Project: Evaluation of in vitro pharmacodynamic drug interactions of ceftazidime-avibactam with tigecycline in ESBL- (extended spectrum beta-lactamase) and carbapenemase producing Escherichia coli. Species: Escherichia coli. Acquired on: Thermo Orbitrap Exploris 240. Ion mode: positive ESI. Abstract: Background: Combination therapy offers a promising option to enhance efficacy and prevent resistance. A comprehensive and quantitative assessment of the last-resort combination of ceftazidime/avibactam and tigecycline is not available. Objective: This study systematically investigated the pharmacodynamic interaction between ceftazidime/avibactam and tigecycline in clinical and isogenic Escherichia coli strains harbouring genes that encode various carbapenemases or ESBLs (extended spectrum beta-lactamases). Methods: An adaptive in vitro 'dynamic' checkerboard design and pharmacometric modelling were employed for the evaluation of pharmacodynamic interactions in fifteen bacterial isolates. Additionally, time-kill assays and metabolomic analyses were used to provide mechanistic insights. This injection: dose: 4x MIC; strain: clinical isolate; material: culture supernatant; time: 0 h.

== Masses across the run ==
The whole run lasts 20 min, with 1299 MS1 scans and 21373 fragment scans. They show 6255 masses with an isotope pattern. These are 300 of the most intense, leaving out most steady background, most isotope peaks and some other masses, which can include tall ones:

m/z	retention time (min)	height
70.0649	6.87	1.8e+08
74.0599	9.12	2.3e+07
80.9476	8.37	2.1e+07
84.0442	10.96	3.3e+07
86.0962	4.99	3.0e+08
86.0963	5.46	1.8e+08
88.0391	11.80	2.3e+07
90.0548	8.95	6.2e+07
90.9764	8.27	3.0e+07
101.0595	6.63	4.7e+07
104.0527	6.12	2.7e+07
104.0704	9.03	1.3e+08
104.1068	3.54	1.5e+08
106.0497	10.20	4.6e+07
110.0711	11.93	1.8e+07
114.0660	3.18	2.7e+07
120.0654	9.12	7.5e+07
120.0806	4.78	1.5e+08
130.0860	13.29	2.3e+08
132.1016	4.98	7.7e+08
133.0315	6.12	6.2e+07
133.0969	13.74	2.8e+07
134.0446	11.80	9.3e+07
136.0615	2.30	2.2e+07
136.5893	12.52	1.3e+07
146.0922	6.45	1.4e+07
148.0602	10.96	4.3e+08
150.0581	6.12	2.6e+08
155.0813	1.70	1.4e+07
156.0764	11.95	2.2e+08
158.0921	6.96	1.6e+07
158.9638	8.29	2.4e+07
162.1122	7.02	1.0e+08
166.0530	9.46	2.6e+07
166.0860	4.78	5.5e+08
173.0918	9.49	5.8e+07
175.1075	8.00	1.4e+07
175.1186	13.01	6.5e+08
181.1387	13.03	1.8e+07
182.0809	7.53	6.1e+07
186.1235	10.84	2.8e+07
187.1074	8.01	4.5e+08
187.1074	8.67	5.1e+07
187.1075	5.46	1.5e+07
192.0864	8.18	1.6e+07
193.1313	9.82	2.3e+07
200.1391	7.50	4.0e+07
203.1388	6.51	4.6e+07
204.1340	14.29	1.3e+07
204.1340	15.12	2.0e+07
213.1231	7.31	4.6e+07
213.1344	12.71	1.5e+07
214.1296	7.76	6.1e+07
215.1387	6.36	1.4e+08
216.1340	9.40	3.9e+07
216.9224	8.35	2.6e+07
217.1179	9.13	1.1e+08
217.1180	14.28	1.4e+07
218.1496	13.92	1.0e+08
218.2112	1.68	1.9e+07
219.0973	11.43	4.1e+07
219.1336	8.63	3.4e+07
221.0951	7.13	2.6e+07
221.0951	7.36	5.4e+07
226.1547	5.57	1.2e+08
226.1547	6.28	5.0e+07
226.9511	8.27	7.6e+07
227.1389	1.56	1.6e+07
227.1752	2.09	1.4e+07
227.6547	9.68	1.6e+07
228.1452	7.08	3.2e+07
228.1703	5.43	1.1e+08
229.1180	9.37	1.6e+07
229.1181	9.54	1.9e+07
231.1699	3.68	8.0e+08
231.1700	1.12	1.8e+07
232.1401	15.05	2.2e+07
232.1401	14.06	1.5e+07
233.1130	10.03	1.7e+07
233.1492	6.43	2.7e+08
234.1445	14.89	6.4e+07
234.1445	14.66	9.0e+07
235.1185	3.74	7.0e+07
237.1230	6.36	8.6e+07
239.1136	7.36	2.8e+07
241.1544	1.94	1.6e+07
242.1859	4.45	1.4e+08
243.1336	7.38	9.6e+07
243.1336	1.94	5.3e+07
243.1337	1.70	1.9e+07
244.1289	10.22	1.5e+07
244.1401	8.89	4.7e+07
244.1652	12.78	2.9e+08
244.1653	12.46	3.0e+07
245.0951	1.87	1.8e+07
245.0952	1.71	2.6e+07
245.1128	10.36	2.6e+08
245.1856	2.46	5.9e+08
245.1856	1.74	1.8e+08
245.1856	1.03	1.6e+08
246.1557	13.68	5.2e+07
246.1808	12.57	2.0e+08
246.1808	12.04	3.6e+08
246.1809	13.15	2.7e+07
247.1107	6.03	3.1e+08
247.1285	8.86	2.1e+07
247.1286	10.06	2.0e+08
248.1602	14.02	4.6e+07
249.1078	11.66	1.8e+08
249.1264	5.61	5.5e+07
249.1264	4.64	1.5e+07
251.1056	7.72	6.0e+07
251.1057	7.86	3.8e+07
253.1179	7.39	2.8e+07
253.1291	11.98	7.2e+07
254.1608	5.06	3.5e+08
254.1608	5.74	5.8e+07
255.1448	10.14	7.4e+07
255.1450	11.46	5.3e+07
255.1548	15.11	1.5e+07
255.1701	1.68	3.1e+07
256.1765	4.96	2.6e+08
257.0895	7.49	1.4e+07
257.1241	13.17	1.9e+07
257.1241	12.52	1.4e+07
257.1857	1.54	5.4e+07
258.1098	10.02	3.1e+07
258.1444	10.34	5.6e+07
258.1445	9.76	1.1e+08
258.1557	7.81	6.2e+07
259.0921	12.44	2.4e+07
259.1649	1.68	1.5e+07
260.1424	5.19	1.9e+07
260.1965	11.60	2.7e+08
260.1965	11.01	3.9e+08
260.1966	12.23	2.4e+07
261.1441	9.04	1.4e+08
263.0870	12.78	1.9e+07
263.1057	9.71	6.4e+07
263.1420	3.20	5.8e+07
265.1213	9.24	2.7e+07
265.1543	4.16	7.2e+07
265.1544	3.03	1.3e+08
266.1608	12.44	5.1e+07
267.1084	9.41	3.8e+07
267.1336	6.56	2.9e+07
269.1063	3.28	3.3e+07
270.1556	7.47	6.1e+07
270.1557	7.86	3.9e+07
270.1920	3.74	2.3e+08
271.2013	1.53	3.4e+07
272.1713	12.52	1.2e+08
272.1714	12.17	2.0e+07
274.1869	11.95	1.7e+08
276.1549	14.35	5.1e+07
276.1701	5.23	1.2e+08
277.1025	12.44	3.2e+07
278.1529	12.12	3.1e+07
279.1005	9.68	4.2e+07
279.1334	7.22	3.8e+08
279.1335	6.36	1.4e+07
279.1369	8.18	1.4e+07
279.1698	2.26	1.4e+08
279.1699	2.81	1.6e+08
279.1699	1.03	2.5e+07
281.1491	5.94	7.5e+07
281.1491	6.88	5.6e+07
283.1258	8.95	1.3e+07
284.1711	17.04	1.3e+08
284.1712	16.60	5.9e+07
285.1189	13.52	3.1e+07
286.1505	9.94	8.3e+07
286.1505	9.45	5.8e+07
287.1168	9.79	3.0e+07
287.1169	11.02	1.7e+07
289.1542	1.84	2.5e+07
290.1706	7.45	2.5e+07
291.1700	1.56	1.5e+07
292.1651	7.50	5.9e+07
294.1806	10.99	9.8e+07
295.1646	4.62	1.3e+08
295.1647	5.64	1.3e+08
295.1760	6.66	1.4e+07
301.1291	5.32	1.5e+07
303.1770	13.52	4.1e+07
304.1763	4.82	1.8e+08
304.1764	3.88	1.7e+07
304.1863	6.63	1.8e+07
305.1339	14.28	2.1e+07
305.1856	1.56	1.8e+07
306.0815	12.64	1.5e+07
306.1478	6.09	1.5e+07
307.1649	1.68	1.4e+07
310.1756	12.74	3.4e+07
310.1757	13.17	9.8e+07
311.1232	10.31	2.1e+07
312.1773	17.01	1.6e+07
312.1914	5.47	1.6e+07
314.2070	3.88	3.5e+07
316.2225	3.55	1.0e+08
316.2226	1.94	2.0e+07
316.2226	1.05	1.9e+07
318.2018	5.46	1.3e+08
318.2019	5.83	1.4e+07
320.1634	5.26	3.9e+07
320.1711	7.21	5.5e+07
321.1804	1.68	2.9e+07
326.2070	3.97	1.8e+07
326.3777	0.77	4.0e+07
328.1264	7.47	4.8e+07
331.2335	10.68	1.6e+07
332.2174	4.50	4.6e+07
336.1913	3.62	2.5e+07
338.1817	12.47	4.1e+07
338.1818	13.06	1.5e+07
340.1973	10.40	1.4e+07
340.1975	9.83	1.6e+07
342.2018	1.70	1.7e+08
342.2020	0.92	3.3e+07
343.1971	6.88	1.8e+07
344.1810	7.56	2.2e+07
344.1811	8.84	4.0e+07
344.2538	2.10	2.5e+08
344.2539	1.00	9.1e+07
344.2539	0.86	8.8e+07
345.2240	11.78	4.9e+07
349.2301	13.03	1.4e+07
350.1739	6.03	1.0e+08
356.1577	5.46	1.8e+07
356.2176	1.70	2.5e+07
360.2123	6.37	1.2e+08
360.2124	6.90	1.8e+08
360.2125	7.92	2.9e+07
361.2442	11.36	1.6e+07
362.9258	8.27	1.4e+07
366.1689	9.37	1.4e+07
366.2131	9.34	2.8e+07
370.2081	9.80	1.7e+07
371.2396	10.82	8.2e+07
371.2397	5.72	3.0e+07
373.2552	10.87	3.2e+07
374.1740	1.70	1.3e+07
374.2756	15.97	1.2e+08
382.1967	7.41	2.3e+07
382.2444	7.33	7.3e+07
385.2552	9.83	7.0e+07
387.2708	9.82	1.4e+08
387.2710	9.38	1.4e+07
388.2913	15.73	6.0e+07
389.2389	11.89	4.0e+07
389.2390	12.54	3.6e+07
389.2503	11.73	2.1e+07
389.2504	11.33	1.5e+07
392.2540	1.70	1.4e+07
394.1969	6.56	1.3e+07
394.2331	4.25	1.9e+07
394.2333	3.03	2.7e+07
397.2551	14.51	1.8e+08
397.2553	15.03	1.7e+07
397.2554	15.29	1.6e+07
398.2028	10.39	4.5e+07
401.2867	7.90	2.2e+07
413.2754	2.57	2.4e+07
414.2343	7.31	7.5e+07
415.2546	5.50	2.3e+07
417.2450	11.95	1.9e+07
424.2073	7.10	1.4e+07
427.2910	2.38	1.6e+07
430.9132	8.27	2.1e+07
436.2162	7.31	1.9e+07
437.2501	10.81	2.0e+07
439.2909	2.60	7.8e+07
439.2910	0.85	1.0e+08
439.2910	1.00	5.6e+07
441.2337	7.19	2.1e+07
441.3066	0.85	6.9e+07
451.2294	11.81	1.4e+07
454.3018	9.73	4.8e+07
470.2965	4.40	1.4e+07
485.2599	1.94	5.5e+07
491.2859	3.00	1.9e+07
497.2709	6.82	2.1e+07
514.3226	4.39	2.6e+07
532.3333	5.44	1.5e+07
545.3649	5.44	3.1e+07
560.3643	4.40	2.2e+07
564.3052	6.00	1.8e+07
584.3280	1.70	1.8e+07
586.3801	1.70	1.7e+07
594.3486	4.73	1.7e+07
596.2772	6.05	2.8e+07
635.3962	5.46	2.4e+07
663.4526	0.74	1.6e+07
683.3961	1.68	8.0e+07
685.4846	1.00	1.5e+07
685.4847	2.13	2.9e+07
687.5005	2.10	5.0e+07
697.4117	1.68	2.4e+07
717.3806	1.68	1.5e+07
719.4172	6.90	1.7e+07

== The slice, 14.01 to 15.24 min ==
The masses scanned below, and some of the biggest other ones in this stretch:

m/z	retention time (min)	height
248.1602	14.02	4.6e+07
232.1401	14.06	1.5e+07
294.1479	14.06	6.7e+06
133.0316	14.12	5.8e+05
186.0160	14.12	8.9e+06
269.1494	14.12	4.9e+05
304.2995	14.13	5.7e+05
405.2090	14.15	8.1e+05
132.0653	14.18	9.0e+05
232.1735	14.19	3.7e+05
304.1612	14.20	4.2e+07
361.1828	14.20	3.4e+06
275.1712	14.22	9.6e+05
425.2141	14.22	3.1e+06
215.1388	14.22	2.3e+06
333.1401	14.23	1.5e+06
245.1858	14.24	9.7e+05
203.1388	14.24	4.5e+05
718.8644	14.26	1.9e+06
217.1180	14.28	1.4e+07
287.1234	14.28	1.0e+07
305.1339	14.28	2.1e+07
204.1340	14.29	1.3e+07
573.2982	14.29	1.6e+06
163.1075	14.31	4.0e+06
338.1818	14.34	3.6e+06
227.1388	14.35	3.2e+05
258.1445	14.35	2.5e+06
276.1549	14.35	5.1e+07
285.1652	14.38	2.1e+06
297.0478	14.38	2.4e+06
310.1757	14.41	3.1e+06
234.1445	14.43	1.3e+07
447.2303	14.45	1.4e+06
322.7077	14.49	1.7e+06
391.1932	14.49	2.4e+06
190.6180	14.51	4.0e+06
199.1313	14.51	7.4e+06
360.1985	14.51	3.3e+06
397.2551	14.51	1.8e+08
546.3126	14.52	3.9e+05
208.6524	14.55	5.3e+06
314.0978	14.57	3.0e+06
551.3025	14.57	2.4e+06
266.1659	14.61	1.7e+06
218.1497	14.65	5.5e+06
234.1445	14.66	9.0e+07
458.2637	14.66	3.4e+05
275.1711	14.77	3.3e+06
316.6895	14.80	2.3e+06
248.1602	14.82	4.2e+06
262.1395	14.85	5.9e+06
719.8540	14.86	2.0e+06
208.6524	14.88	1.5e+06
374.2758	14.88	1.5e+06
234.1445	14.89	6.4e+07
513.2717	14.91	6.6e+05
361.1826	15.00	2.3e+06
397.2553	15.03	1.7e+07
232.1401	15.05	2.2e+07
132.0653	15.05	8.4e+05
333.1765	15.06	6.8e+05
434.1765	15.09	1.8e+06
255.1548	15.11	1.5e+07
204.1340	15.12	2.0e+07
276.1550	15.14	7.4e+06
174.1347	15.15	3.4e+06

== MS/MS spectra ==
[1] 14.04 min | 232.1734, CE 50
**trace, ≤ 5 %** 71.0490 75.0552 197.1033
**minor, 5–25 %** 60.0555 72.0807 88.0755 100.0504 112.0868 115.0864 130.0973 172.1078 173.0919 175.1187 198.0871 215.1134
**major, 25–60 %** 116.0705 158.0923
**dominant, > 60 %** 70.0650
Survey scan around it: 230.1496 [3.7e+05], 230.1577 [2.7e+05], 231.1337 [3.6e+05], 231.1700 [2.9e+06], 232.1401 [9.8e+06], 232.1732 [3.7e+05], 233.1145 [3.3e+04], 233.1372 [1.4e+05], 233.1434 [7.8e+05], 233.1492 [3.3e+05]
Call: Likely formula C11H22N2O3 ([M+H]+, ion C11H23N2O3+). Class: Carboxylic acids and derivatives. What was isolated is the M+1 isotope of that ion. The spectrum may be mixed.

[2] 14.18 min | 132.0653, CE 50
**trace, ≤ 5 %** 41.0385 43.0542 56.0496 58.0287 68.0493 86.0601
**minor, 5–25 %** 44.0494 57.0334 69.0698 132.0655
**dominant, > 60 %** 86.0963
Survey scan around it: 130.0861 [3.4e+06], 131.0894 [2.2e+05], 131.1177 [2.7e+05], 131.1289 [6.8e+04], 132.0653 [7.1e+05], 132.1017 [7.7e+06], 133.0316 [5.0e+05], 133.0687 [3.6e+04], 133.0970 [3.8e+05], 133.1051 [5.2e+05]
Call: The ion is C5H10NO3+. Much of the strong signal is not assigned to this ion. The spectrum may be mixed.

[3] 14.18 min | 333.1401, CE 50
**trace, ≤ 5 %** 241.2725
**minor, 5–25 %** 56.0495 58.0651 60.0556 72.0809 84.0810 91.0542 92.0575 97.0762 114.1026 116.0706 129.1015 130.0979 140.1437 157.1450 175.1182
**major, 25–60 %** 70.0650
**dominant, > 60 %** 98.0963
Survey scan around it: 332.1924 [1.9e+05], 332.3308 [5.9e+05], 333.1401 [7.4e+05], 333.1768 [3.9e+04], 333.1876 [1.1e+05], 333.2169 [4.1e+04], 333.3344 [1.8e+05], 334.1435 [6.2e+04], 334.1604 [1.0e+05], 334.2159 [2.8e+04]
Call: Candidate ion formulas, none certain: C12H21N4O7+ 0.85. The first would be C12H20N4O7 as [M+H]+. If C12H21N4O7+: peaks explained: 175.1182 C6H15N4O2+, 157.1450 C7H17N4+, 140.1437 C9H18N+, 130.0979 C5H12N3O+, 129.1015 C6H13N2O+, 116.0706 C5H10NO2+, 114.1026 C5H12N3+, 98.0963 C6H12N+, 97.0762 C5H9N2+, 91.0542 C7H7+, 84.0810 C5H10N+, 72.0809 C4H10N+, 70.0650 C4H8N+, 58.0651 C3H8N+, 56.0495 C3H6N+.

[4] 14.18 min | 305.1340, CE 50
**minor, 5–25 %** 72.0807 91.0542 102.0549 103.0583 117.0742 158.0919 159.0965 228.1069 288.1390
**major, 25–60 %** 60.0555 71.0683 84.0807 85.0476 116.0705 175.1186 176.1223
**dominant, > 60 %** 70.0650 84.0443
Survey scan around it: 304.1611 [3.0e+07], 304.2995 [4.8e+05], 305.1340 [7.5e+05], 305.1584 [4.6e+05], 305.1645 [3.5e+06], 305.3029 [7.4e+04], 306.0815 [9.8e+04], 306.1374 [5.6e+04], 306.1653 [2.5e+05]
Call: Tentative composition C12H21N2O7+. The spectrum may be mixed.
Annotated peaks: 228.1069 C7H18NO7+; 116.0705 C5H10NO2+; 102.0549 C4H8NO2+; 91.0542 C7H7+; 84.0807 C5H10N+; 84.0443 C4H6NO+; 72.0807 C4H10N+; 70.0650 C4H8N+

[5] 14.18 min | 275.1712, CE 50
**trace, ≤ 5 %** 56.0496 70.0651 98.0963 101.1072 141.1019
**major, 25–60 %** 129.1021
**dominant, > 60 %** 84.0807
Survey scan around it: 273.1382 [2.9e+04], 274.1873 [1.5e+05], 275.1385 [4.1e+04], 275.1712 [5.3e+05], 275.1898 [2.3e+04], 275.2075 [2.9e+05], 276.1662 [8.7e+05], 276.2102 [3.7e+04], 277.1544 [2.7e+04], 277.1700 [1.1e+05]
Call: [M+H]+ of C11H22N4O4; a weak lead is Lys-Gln, NCCCCC(N)C(=O)NC(CCC(N)=O)C(=O)O or something close to it. Class: Carboxylic acids and derivatives.
Annotated peaks: 129.1021 C6H13N2O+; 84.0807 C5H10N+

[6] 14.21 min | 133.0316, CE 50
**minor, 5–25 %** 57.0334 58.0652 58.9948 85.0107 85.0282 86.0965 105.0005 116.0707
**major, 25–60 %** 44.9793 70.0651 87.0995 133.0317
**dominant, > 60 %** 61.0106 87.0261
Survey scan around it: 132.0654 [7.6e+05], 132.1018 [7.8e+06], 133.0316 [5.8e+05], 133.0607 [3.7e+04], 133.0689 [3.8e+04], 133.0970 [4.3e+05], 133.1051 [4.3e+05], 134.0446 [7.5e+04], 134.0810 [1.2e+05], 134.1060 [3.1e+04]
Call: Losses from the precursor: CH2O2 to 87.0261. Fragments with one fitting formula: 85.0282 C4H5O2+, 57.0334 C3H5O+. The spectrum may be mixed.

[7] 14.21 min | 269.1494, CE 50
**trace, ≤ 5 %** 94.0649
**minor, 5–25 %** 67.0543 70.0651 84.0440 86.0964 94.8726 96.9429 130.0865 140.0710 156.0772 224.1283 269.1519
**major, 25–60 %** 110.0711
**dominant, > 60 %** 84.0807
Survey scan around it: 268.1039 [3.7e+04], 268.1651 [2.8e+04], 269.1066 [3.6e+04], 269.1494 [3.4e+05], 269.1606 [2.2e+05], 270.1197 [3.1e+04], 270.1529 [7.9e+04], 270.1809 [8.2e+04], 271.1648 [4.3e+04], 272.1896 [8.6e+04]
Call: Tentative composition C13H21N2O4+. Class: Carboxylic acids and derivatives.
Annotated peaks: 269.1519 C13H21N2O4+ precursor; 224.1283 C12H18NO3+; 140.0710 C7H10NO2+; 130.0865 C6H12NO2+; 94.0649 C6H8N+; 86.0964 C5H12N+; 84.0807 C5H10N+; 84.0440 C4H6NO+; 70.0651 C4H8N+; 67.0543 C5H7+

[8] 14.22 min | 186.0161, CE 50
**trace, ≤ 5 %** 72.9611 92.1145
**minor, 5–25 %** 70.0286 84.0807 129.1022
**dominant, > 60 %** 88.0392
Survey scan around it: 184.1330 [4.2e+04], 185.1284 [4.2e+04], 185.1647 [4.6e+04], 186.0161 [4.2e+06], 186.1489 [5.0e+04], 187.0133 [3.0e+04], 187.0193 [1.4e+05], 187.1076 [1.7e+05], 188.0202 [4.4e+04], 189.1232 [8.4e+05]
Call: Likely O-phosphoserine, NC(COP(=O)(O)O)C(=O)O (C3H8NO6P, [M+H]+).
Annotated peaks: 88.0392 C3H6NO2+; 70.0286 C3H4NO+
Candidates for C3H8NO6P [M+H]+, with the chance of each: O-phosphoserine, NC(COP(=O)(O)O)C(=O)O, p=0.84; none of these, p=0.16

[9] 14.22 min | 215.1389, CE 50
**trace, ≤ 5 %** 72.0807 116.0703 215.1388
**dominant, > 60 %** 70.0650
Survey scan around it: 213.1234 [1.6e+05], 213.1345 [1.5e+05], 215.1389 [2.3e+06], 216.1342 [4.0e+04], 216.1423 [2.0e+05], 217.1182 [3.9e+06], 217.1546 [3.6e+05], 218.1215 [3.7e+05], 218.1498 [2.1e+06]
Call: Likely H-Pro-Val-OH, CC(C)C(NC(=O)C1CCCN1)C(=O)O or a close isomer (C10H18N2O3, [M+H]+). Class: Carboxylic acids and derivatives.
Annotated peaks: 215.1388 C10H19N2O3+ precursor; 70.0650 C4H8N+

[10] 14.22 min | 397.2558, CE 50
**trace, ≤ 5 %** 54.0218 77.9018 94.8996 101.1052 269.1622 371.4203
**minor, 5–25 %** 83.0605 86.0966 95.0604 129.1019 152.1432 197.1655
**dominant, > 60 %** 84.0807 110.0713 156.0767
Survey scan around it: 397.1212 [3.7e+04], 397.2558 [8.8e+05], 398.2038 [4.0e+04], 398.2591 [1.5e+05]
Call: [M+H]+ of C18H32N6O4; a weak lead is CC(C)CC(NC(=O)C(Cc1cnc[nH]1)NC(=O)C(N)CCCCN)C(=O)O or something close to it. Class: Polypeptides.
Annotated peaks: 197.1655 C11H21N2O+; 156.0767 C6H10N3O2+; 152.1432 C10H18N+; 129.1019 C6H13N2O+; 110.0713 C5H8N3+; 95.0604 C5H7N2+; 86.0966 C5H12N+; 84.0807 C5H10N+; 83.0605 C4H7N2+

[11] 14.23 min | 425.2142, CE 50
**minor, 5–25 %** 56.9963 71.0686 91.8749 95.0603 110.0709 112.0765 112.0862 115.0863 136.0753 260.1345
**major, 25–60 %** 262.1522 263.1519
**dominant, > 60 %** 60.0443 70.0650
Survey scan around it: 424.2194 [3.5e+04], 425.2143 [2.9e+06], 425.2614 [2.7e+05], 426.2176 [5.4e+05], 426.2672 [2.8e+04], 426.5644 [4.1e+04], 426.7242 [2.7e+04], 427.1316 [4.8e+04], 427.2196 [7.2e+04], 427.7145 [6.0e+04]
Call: [M+H]+ of C18H28N6O6; a weak lead is Ser-Arg-Tyr, NC(N)=NCCCC(NC(=O)C(N)CO)C(=O)NC(Cc1ccc(O)cc1)C(=O)O or something close to it. Class: Polypeptides.
Annotated peaks: 263.1519 C15H21NO3+•; 260.1345 C9H18N5O4+; 136.0753 C8H10NO+; 115.0863 C5H11N2O+; 112.0862 C5H10N3+; 112.0765 C6H10NO+; 110.0709 C5H8N3+; 95.0603 C5H7N2+; 70.0650 C4H8N+; 60.0443 C2H6NO+; 56.9963 C2HO2+
Candidates for C18H28N6O6 [M+H]+, with the chance of each: Ser-Arg-Tyr, NC(N)=NCCCC(NC(=O)C(N)CO)C(=O)NC(Cc1ccc(O)cc1)C(=O)O, p=0.41; none of these, p=0.59

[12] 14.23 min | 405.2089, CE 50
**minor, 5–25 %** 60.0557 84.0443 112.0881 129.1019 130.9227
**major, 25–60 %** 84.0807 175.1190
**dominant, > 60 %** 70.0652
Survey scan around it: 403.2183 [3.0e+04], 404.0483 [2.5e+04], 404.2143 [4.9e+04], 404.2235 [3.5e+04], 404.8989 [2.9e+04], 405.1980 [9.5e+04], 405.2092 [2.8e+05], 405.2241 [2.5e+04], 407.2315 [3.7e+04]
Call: [M+H]+ of C15H28N6O7; a weak lead is Arg-Thr-Glu, CC(O)C(NC(=O)C(N)CCCN=C(N)N)C(=O)NC(CCC(=O)O)C(=O)O or something close to it.
Annotated peaks: 175.1190 C6H15N4O2+; 129.1019 C6H13N2O+; 84.0807 C5H10N+; 84.0443 C4H6NO+; 70.0652 C4H8N+

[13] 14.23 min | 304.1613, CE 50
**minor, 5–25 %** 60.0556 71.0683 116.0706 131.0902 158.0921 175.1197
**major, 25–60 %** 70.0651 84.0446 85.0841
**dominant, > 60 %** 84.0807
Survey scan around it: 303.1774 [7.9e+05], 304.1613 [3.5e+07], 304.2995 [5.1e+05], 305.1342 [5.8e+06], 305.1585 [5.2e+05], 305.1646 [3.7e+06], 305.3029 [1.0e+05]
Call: Tentative composition C11H22N5O5+.
Annotated peaks: 158.0921 C6H12N3O2+; 116.0706 C5H10NO2+; 84.0807 C5H10N+; 84.0446 C4H6NO+; 70.0651 C4H8N+

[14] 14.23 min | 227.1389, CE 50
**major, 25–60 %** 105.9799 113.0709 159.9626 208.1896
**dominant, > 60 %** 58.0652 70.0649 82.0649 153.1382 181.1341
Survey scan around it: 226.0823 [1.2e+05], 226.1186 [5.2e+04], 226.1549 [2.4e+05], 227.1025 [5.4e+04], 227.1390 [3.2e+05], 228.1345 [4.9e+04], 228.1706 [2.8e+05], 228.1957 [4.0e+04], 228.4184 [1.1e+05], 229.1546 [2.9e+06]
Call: Likely formula C11H18N2O3 ([M+H]+, ion C11H19N2O3+). Class: Carboxylic acids and derivatives.
Annotated peaks: 181.1341 C10H17N2O+; 153.1382 C9H17N2+; 113.0709 C5H9N2O+; 82.0649 C5H8N+; 70.0649 C4H8N+; 58.0652 C3H8N+

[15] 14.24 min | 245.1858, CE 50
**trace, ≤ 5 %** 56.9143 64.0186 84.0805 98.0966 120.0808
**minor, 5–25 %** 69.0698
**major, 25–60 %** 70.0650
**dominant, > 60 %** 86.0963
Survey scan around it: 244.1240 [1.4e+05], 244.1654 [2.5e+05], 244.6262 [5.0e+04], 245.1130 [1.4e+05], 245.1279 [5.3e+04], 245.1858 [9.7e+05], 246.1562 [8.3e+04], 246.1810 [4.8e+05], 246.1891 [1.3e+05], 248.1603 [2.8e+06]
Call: [M+H]+ of C12H24N2O3; a weak lead is H-Leu-Ile-OH, CCC(C)C(NC(=O)C(N)CC(C)C)C(=O)O or something close to it. Class: Carboxylic acids and derivatives.
Annotated peaks: 86.0963 C5H12N+; 84.0805 C5H10N+; 70.0650 C4H8N+; 69.0698 C5H9+

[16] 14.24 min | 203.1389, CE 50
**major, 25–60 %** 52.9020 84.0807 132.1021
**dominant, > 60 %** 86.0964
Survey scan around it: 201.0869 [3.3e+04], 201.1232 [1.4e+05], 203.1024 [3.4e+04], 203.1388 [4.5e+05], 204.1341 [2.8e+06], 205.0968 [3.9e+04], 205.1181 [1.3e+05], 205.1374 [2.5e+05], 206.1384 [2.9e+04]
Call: [M+H]+ of C9H18N2O3; a weak lead is Ala-Leu, CC(C)CC(NC(=O)C(C)N)C(=O)O or something close to it. Class: Carboxylic acids and derivatives.
Annotated peaks: 132.1021 C6H14NO2+; 86.0964 C5H12N+; 84.0807 C5H10N+
Candidates for C9H18N2O3 [M+H]+, with the chance of each: Ala-Leu, CC(C)CC(NC(=O)C(C)N)C(=O)O, p=0.43; Ala-Ile, CCC(C)C(NC(=O)C(C)N)C(=O)O, p=0.27; H-Beta-Ala-Leu-OH, CC(C)CC(NC(=O)CCN)C(=O)O, p=0.05; none of these, p=0.25

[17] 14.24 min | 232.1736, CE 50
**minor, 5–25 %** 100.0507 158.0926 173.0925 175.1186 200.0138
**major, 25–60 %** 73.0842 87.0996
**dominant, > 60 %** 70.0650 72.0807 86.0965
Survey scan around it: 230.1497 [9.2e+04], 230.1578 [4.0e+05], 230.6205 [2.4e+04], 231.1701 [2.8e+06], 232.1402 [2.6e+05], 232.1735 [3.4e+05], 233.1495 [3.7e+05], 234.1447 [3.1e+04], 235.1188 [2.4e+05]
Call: [M+H]+ of C11H22N2O3; a weak lead is ValylIsoleucine, CCC(C)C(NC(=O)C(N)C(C)C)C(=O)O or something close to it. Class: Carboxylic acids and derivatives. What was isolated is the M+1 isotope of that ion.

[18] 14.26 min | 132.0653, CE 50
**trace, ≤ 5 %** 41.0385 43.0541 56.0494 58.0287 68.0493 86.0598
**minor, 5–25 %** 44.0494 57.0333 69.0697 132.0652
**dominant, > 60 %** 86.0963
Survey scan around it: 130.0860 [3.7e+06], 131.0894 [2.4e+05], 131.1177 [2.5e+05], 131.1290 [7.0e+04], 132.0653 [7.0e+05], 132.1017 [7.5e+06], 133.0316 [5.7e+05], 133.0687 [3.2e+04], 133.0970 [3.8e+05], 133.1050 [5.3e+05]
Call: The ion is C5H10NO3+. Much of the strong signal is not assigned to this ion. The spectrum may be mixed.

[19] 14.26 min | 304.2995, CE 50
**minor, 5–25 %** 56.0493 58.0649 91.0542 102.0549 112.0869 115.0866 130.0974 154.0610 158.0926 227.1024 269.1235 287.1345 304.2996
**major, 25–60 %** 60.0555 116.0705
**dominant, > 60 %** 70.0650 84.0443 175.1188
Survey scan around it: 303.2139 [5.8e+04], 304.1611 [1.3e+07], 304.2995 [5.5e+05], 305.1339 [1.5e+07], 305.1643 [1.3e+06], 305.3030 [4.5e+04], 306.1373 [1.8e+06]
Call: [M]+ of C21H38N; a weak lead is Benzododecinium, CCCCCCCCCCCC[N+](C)(C)Cc1ccccc1 or something close to it. Much of the strong signal is not assigned to this ion. The spectrum may be mixed.

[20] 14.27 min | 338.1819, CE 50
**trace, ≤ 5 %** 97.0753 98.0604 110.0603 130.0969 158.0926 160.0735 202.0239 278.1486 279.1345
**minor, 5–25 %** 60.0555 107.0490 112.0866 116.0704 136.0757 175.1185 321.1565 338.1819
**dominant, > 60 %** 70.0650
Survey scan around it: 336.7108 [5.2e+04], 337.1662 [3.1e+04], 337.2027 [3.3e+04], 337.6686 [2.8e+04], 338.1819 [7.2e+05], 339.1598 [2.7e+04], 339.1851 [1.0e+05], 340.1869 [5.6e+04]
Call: [M+H]+ of C15H23N5O4; a weak lead is Arginyltyrosine, N=C(N)NCCCC(N)C(=O)NC(Cc1ccc(O)cc1)C(=O)O or something close to it. Class: Carboxylic acids and derivatives.
Annotated peaks: 338.1819 C15H24N5O4+ precursor; 175.1185 C6H15N4O2+; 158.0926 C6H12N3O2+; 136.0757 C8H10NO+; 116.0704 C5H10NO2+; 112.0866 C5H10N3+; 107.0490 C7H7O+; 70.0650 C4H8N+
Candidates for C15H23N5O4 [M+H]+, with the chance of each: Arginyltyrosine, N=C(N)NCCCC(N)C(=O)NC(Cc1ccc(O)cc1)C(=O)O, p=0.13; Kyotorphin, N=C(N)NCCCC(NC(=O)C(N)Cc1ccc(O)cc1)C(=O)O, p=0.10; none of these, p=0.77

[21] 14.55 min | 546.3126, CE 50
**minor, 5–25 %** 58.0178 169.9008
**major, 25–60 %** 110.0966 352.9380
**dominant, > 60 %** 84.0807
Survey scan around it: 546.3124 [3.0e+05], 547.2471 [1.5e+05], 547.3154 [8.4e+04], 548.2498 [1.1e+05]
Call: Fragments with one fitting formula: 110.0966 C7H12N+, 84.0807 C5H10N+. Commonly read as 84.0807 (lysine or pipecolate immonium), though other structures fit.

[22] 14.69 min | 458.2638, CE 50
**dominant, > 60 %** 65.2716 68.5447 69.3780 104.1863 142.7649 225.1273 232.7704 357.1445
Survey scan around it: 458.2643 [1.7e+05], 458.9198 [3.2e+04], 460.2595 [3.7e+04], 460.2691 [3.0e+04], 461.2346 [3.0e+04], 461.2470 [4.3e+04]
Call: Tentative composition C21H42NNaO6P+. Much of the strong signal is not assigned to this ion.

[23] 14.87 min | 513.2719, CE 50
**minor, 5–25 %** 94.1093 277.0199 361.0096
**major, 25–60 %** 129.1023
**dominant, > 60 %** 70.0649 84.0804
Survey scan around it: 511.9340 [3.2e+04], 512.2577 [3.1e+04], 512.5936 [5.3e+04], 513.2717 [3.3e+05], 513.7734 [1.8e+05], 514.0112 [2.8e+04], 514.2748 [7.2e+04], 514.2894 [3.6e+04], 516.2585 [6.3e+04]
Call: Candidate ion formulas, none certain: C25H42N2O7P+ 0.11. Fragments with one fitting formula: 129.1023 C6H13N2O+, 84.0804 C5H10N+, 70.0649 C4H8N+. Commonly read as 84.0804 (lysine or pipecolate immonium), 70.0649 (proline immonium), though other structures fit.

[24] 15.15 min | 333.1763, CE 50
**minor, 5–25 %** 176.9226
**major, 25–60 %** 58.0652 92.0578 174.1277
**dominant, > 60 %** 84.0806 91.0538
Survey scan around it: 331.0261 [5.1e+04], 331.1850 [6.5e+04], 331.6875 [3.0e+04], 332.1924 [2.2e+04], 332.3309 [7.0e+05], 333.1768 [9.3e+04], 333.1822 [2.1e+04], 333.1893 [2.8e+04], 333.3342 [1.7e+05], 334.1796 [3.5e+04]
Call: Fragments with one fitting formula: 174.1277 C12H16N+, 91.0538 C7H7+, 84.0806 C5H10N+, 58.0652 C3H8N+. Commonly read as 91.0538 (benzyl or tropylium), 84.0806 (lysine or pipecolate immonium), though other structures fit. The spectrum may be mixed.

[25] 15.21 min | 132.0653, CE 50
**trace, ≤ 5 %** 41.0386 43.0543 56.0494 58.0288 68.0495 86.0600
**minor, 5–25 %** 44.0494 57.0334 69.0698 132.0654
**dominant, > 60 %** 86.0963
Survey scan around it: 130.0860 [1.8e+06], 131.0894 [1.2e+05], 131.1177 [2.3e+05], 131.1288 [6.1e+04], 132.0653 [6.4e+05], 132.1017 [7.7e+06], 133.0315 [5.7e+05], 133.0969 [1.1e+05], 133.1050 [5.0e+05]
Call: The ion is C5H10NO3+. Much of the strong signal is not assigned to this ion. The spectrum may be mixed.

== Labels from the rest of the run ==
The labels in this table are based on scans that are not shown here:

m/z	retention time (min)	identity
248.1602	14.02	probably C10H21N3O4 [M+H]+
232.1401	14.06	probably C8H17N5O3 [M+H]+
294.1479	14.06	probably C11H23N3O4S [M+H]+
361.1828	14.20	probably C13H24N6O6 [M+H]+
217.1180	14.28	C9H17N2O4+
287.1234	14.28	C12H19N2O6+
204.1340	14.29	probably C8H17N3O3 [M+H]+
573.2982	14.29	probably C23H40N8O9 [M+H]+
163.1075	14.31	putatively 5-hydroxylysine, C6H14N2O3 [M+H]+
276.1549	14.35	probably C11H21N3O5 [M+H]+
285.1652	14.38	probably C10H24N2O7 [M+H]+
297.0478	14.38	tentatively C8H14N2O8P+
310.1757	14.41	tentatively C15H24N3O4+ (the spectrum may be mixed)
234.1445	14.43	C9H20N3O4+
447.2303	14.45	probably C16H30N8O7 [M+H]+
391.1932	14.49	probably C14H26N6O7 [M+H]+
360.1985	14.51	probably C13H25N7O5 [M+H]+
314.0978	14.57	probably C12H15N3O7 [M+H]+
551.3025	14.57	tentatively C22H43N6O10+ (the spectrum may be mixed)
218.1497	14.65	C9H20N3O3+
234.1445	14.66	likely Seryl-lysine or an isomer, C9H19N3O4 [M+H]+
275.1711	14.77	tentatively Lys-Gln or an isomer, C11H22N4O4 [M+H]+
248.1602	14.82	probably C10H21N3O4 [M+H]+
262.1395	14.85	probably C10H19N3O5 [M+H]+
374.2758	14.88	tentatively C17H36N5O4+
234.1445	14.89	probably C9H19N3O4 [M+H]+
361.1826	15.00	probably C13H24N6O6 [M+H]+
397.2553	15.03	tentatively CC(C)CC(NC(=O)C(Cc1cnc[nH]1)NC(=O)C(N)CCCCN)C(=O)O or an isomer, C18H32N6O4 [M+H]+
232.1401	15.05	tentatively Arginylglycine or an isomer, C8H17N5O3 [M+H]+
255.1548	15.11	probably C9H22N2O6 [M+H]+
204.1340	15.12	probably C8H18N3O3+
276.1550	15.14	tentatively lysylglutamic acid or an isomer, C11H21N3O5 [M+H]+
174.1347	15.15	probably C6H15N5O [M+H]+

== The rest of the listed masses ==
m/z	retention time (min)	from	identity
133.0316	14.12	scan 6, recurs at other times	unlabelled (perhaps background, or a peak's tail)
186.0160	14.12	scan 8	likely O-phosphoserine, C3H8NO6P [M+H]+
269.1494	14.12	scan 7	tentatively C13H21N2O4+
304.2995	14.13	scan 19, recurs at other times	tentatively Benzododecinium or an isomer, C21H38N [M]+ (the spectrum may be mixed), usually a lab contaminant (perhaps background, or a peak's tail)
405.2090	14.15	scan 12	tentatively Arg-Thr-Glu or an isomer, C15H28N6O7 [M+H]+
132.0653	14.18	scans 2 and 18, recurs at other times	probably C5H10NO3+ (the spectrum may be mixed) (perhaps background, or a peak's tail)
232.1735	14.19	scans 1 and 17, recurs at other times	perhaps an isotope peak of C11H23N2O3+ (perhaps background, or a peak's tail)
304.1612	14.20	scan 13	tentatively C11H22N5O5+
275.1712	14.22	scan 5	tentatively Lys-Gln or an isomer, C11H22N4O4 [M+H]+
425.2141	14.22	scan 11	tentatively Ser-Arg-Tyr or an isomer, C18H28N6O6 [M+H]+
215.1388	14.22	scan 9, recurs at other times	likely H-Pro-Val-OH or an isomer, C10H18N2O3 [M+H]+ (perhaps background, or a peak's tail)
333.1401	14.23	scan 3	unlabelled
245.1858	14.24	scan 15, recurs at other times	tentatively H-Leu-Ile-OH or an isomer, C12H24N2O3 [M+H]+ (perhaps background, or a peak's tail)
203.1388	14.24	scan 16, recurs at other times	tentatively Ala-Leu or an isomer, C9H18N2O3 [M+H]+ (perhaps background, or a peak's tail)
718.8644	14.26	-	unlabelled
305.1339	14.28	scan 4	tentatively C12H21N2O7+ (the spectrum may be mixed)
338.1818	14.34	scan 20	tentatively Arginyltyrosine or an isomer, C15H23N5O4 [M+H]+
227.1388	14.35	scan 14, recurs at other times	probably C11H18N2O3 [M+H]+ (perhaps background, or a peak's tail)
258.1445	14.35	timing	probably [M+H-H2O]+ of the molecule that gives 276.1549 (C11H21N3O5)
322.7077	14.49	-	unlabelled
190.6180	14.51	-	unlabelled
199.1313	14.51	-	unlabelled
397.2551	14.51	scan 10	tentatively CC(C)CC(NC(=O)C(Cc1cnc[nH]1)NC(=O)C(N)CCCCN)C(=O)O or an isomer, C18H32N6O4 [M+H]+
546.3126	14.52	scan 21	unlabelled
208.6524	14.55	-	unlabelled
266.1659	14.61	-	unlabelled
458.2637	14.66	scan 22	tentatively C21H42NNaO6P+ (the spectrum may be mixed)
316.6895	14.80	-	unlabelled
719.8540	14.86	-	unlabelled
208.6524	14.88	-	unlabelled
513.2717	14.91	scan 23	unlabelled
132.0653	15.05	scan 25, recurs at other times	probably C5H10NO3+ (the spectrum may be mixed) (perhaps background, or a peak's tail)
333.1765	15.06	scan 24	unlabelled
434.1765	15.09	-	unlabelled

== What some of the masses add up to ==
- At 14.35 min, 2 masses probably come from one molecule, C11H21N3O5: 276.1549 [M+H]+ and 258.1445 [M+H-H2O]+.